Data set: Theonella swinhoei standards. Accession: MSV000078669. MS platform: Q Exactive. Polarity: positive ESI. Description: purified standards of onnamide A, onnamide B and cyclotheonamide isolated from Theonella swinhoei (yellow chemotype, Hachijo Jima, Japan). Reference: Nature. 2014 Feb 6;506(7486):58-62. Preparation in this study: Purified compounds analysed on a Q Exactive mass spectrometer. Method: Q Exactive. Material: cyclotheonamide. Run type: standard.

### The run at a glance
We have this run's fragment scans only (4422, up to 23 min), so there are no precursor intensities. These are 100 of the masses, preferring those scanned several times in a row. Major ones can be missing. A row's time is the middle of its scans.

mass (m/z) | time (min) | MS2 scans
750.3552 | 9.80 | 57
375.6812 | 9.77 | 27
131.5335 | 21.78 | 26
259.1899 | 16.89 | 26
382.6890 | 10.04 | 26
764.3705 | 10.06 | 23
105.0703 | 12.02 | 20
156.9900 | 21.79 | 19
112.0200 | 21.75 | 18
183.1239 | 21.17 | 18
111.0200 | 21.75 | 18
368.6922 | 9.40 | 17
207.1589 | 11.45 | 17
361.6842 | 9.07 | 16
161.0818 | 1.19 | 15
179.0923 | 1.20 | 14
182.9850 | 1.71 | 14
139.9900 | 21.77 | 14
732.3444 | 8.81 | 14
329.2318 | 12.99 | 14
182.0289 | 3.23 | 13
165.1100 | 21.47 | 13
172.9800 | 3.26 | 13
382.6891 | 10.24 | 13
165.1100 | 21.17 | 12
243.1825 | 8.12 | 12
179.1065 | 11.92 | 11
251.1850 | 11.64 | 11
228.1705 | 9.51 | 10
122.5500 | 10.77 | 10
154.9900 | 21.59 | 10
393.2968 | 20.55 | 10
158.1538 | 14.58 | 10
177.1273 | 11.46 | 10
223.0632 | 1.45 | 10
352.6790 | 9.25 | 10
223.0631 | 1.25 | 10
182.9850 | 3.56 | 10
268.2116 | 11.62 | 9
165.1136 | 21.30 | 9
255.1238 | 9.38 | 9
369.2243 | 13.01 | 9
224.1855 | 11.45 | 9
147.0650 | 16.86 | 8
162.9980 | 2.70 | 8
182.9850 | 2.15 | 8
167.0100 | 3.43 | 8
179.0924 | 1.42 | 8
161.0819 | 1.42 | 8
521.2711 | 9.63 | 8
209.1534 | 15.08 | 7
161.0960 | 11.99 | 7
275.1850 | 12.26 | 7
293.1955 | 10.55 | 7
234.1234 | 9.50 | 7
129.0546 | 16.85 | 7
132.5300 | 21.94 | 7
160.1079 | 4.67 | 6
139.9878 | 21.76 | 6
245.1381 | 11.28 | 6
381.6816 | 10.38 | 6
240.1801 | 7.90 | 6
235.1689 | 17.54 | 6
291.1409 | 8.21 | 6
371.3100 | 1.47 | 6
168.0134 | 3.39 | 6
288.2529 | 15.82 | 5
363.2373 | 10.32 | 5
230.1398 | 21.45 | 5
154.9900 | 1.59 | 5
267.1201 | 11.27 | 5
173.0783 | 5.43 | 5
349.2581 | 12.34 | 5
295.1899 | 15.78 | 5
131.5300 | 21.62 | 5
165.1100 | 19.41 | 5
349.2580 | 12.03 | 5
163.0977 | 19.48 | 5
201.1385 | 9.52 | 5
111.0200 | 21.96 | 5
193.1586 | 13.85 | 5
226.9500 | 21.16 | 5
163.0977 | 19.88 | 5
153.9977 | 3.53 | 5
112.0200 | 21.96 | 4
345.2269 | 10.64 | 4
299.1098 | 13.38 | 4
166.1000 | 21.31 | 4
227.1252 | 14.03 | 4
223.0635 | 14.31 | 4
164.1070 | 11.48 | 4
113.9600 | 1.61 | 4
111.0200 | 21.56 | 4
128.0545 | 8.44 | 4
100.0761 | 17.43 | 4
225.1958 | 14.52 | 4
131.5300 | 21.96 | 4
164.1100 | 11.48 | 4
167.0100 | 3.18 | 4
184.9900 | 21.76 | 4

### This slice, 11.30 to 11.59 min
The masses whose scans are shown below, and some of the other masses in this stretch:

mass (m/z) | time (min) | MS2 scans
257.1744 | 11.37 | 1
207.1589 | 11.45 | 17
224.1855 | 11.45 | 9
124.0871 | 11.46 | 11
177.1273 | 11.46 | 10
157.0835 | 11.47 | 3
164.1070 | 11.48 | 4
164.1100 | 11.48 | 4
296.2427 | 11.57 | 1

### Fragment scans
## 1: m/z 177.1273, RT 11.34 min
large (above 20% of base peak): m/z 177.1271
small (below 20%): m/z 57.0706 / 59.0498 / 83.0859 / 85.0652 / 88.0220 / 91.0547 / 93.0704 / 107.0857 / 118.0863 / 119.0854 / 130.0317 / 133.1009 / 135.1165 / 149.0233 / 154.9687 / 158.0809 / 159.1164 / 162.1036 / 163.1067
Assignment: The ion is C12H17O+. Confidence 1.00.
Peak assignments:
- 57.0706 = C4H9+ (loss of C8H8O)
- 59.0498 = C3H7O+ (loss of C9H10)
- 85.0652 = C5H9O+ (loss of C7H8)
- 93.0704 = C7H9+ (loss of C5H8O)
- 107.0857 = C8H11+ (loss of C4H6O)
- 119.0854 = C9H11+ (loss of C3H6O)
- 133.1009 = C10H13+ (loss of C2H4O)
- 135.1165 = C10H15+ (loss of C2H2O)
- 159.1164 = C12H15+ (loss of H2O)
- 162.1036 = C11H14O+•
- 177.1271 = C12H17O+ (precursor)

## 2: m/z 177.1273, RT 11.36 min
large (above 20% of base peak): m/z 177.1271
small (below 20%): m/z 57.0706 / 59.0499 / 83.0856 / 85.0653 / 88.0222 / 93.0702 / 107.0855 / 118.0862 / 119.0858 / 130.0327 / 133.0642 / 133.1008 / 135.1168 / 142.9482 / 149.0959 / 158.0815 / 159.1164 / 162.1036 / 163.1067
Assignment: The ion is C12H17O+. Confidence 1.00.
Peak assignments:
- 57.0706 = C4H9+ (loss of C8H8O)
- 59.0499 = C3H7O+ (loss of C9H10)
- 83.0856 = C6H11+ (loss of C6H6O)
- 85.0653 = C5H9O+ (loss of C7H8)
- 93.0702 = C7H9+ (loss of C5H8O)
- 107.0855 = C8H11+ (loss of C4H6O)
- 119.0858 = C9H11+ (loss of C3H6O)
- 133.1008 = C10H13+ (loss of C2H4O)
- 135.1168 = C10H15+ (loss of C2H2O)
- 159.1164 = C12H15+ (loss of H2O)
- 162.1036 = C11H14O+•
- 177.1271 = C12H17O+ (precursor)

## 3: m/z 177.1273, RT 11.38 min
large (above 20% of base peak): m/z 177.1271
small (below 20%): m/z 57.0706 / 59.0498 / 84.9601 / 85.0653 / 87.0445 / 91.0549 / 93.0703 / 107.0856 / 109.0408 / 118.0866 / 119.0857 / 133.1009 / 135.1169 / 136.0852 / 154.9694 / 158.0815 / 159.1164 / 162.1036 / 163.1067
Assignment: The ion is C12H17O+. Confidence 0.94.
Peak assignments:
- 57.0706 = C4H9+ (loss of C8H8O)
- 59.0498 = C3H7O+ (loss of C9H10)
- 85.0653 = C5H9O+ (loss of C7H8)
- 91.0549 = C7H7+ (loss of C5H10O)
- 93.0703 = C7H9+ (loss of C5H8O)
- 107.0856 = C8H11+ (loss of C4H6O)
- 119.0857 = C9H11+ (loss of C3H6O)
- 133.1009 = C10H13+ (loss of C2H4O)
- 135.1169 = C10H15+ (loss of C2H2O)
- 159.1164 = C12H15+ (loss of H2O)
- 162.1036 = C11H14O+•
- 177.1271 = C12H17O+ (precursor)

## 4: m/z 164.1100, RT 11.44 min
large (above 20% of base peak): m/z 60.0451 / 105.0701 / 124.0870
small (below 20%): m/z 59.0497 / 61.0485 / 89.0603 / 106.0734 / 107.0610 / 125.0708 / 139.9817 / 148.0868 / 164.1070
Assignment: By mass alone: 60.0451 C2H6NO+.

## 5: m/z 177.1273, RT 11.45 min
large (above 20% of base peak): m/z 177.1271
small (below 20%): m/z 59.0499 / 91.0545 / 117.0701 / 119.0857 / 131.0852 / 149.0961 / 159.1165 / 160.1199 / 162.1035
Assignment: Ion C12H17O+, likely [M+H]+ of C12H16O; structure open. Confidence 0.84.
Peak assignments:
- 59.0499 = C3H7O+ (loss of C9H10)
- 91.0545 = C7H7+ (loss of C5H10O)
- 117.0701 = C9H9+ (loss of C3H8O)
- 119.0857 = C9H11+ (loss of C3H6O)
- 131.0852 = C10H11+ (loss of C2H6O)
- 149.0961 = C10H13O+ (loss of C2H4)
- 159.1165 = C12H15+ (loss of H2O)
- 177.1271 = C12H17O+ (precursor)

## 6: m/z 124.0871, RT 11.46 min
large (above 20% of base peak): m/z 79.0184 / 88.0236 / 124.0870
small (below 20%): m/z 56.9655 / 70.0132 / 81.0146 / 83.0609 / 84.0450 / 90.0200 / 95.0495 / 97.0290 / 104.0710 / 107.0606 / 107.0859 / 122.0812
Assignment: Tentative composition C6H10N3+. May be an in-source fragment.

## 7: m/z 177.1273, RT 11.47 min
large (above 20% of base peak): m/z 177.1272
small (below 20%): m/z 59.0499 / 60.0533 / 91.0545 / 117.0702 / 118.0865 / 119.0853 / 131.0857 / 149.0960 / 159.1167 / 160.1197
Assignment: The ion is C12H17O+. Confidence 1.00.
Peak assignments:
- 59.0499 = C3H7O+ (loss of C9H10)
- 91.0545 = C7H7+ (loss of C5H10O)
- 117.0702 = C9H9+ (loss of C3H8O)
- 119.0853 = C9H11+ (loss of C3H6O)
- 131.0857 = C10H11+ (loss of C2H6O)
- 149.0960 = C10H13O+ (loss of C2H4)
- 159.1167 = C12H15+ (loss of H2O)
- 177.1272 = C12H17O+ (precursor)

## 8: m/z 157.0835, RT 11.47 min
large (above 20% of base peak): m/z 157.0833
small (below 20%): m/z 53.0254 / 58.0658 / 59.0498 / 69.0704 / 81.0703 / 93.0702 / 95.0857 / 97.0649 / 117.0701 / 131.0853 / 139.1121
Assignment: Tentative composition C6H14NaO3+. The call may need more than this one scan.

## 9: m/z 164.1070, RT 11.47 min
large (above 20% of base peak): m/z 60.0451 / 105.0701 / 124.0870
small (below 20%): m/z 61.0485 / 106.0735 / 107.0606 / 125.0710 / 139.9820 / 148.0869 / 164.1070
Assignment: Tentative composition C10H14NO+. Confidence 0.58.
Structure candidates for C10H13NO [M+H]+, most likely first:
- N-(1-phenylethyl)acetamide, CC(=O)NC(C)c1ccccc1, p=0.24
- N-Methyl-N-(Methylbenzyl)formamide, CC(c1ccccc1)N(C)C=O, p=0.07
- other, p=0.69
Peak assignments:
- 60.0451 = C2H6NO+ (loss of C8H8)
- 105.0701 = C8H9+ (loss of C2H5NO)
- 164.1070 = C10H14NO+ (precursor)

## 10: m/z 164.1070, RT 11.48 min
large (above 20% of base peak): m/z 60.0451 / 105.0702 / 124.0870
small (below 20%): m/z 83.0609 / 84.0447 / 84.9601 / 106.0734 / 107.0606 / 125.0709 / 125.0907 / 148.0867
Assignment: Tentative composition C10H14NO+.

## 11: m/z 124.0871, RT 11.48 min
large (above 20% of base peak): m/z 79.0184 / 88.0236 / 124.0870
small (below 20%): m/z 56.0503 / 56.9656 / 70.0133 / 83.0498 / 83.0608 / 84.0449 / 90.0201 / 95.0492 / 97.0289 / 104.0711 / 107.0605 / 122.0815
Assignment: The ion is C6H10N3+. May be an in-source fragment.

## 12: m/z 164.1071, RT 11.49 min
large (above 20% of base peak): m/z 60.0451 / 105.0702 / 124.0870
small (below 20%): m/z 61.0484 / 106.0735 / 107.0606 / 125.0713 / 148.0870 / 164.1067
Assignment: Tentative composition C10H14NO+. Confidence 0.58.
Structure candidates for C10H13NO [M+H]+, most likely first:
- N-(1-phenylethyl)acetamide, CC(=O)NC(C)c1ccccc1, p=0.24
- N-Methyl-N-(Methylbenzyl)formamide, CC(c1ccccc1)N(C)C=O, p=0.07
- other, p=0.69
Peak assignments:
- 60.0451 = C2H6NO+ (loss of C8H8)
- 105.0702 = C8H9+ (loss of C2H5NO)
- 164.1067 = C10H14NO+ (precursor)

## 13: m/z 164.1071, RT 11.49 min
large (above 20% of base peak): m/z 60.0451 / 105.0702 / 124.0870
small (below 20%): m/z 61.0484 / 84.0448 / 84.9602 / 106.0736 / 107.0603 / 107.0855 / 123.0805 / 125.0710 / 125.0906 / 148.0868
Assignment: Tentative composition C10H14NO+.

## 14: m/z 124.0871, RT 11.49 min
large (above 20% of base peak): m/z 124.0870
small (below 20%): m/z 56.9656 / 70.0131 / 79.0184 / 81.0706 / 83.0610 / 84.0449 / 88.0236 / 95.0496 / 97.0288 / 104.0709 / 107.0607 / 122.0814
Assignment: The ion is C6H10N3+. May be an in-source fragment.

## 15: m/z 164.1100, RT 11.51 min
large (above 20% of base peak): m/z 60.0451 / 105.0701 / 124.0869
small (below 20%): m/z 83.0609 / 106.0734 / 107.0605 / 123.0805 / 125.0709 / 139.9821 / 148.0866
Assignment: By mass alone: 60.0451 C2H6NO+.

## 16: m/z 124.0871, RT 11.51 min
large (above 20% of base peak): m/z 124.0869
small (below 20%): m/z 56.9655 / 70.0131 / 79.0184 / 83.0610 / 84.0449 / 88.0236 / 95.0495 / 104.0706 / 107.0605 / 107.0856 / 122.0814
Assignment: The ion is C6H10N3+. May be an in-source fragment.

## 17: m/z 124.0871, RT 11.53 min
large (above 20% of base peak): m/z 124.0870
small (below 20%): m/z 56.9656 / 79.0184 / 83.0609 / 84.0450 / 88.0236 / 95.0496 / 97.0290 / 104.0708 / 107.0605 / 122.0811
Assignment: The ion is C6H10N3+. May be an in-source fragment.

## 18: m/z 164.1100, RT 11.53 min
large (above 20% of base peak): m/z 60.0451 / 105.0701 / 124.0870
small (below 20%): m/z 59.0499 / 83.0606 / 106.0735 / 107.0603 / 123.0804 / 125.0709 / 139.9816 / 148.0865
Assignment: By mass alone: 60.0451 C2H6NO+.

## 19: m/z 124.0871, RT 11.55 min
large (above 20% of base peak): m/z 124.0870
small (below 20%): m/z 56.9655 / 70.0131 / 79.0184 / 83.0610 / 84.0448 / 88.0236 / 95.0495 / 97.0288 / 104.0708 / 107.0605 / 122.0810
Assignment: The ion is C6H10N3+. May be an in-source fragment.

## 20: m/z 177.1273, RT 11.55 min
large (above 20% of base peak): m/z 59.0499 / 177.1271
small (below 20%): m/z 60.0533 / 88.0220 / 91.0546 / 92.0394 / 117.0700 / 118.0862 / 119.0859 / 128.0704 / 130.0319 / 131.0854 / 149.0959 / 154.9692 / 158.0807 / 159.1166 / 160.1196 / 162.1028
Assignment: Ion C12H17O+, likely [M+H]+ of C12H16O; structure open. Confidence 0.82.
Peak assignments:
- 59.0499 = C3H7O+ (loss of C9H10)
- 117.0700 = C9H9+ (loss of C3H8O)
- 119.0859 = C9H11+ (loss of C3H6O)
- 131.0854 = C10H11+ (loss of C2H6O)
- 149.0959 = C10H13O+ (loss of C2H4)
- 159.1166 = C12H15+ (loss of H2O)
- 177.1271 = C12H17O+ (precursor)

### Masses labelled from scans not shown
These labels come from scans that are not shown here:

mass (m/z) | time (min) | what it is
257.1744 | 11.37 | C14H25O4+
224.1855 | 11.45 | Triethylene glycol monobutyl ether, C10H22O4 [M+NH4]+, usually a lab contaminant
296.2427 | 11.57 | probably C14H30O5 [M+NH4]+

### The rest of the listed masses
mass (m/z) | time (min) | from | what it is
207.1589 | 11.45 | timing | probably [M+H]+ of the molecule that gives 224.1855 (Triethylene glycol monobutyl ether), usually a lab contaminant
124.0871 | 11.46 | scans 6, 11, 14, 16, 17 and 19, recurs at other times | tentatively C6H10N3+ (perhaps background, or a peak's tail)
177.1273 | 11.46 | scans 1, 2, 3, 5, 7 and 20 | probably C12H16O [M+H]+
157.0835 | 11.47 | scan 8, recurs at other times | tentatively C6H14NaO3+ (perhaps background, or a peak's tail)
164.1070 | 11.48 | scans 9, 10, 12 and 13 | tentatively C10H14NO+
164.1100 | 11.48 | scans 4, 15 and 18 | not assigned

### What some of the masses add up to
- At 11.45 min, 2 masses probably come from one molecule, Triethylene glycol monobutyl ether (C10H22O4), usually a lab contaminant: 224.1855 [M+NH4]+ and 207.1589 [M+H]+.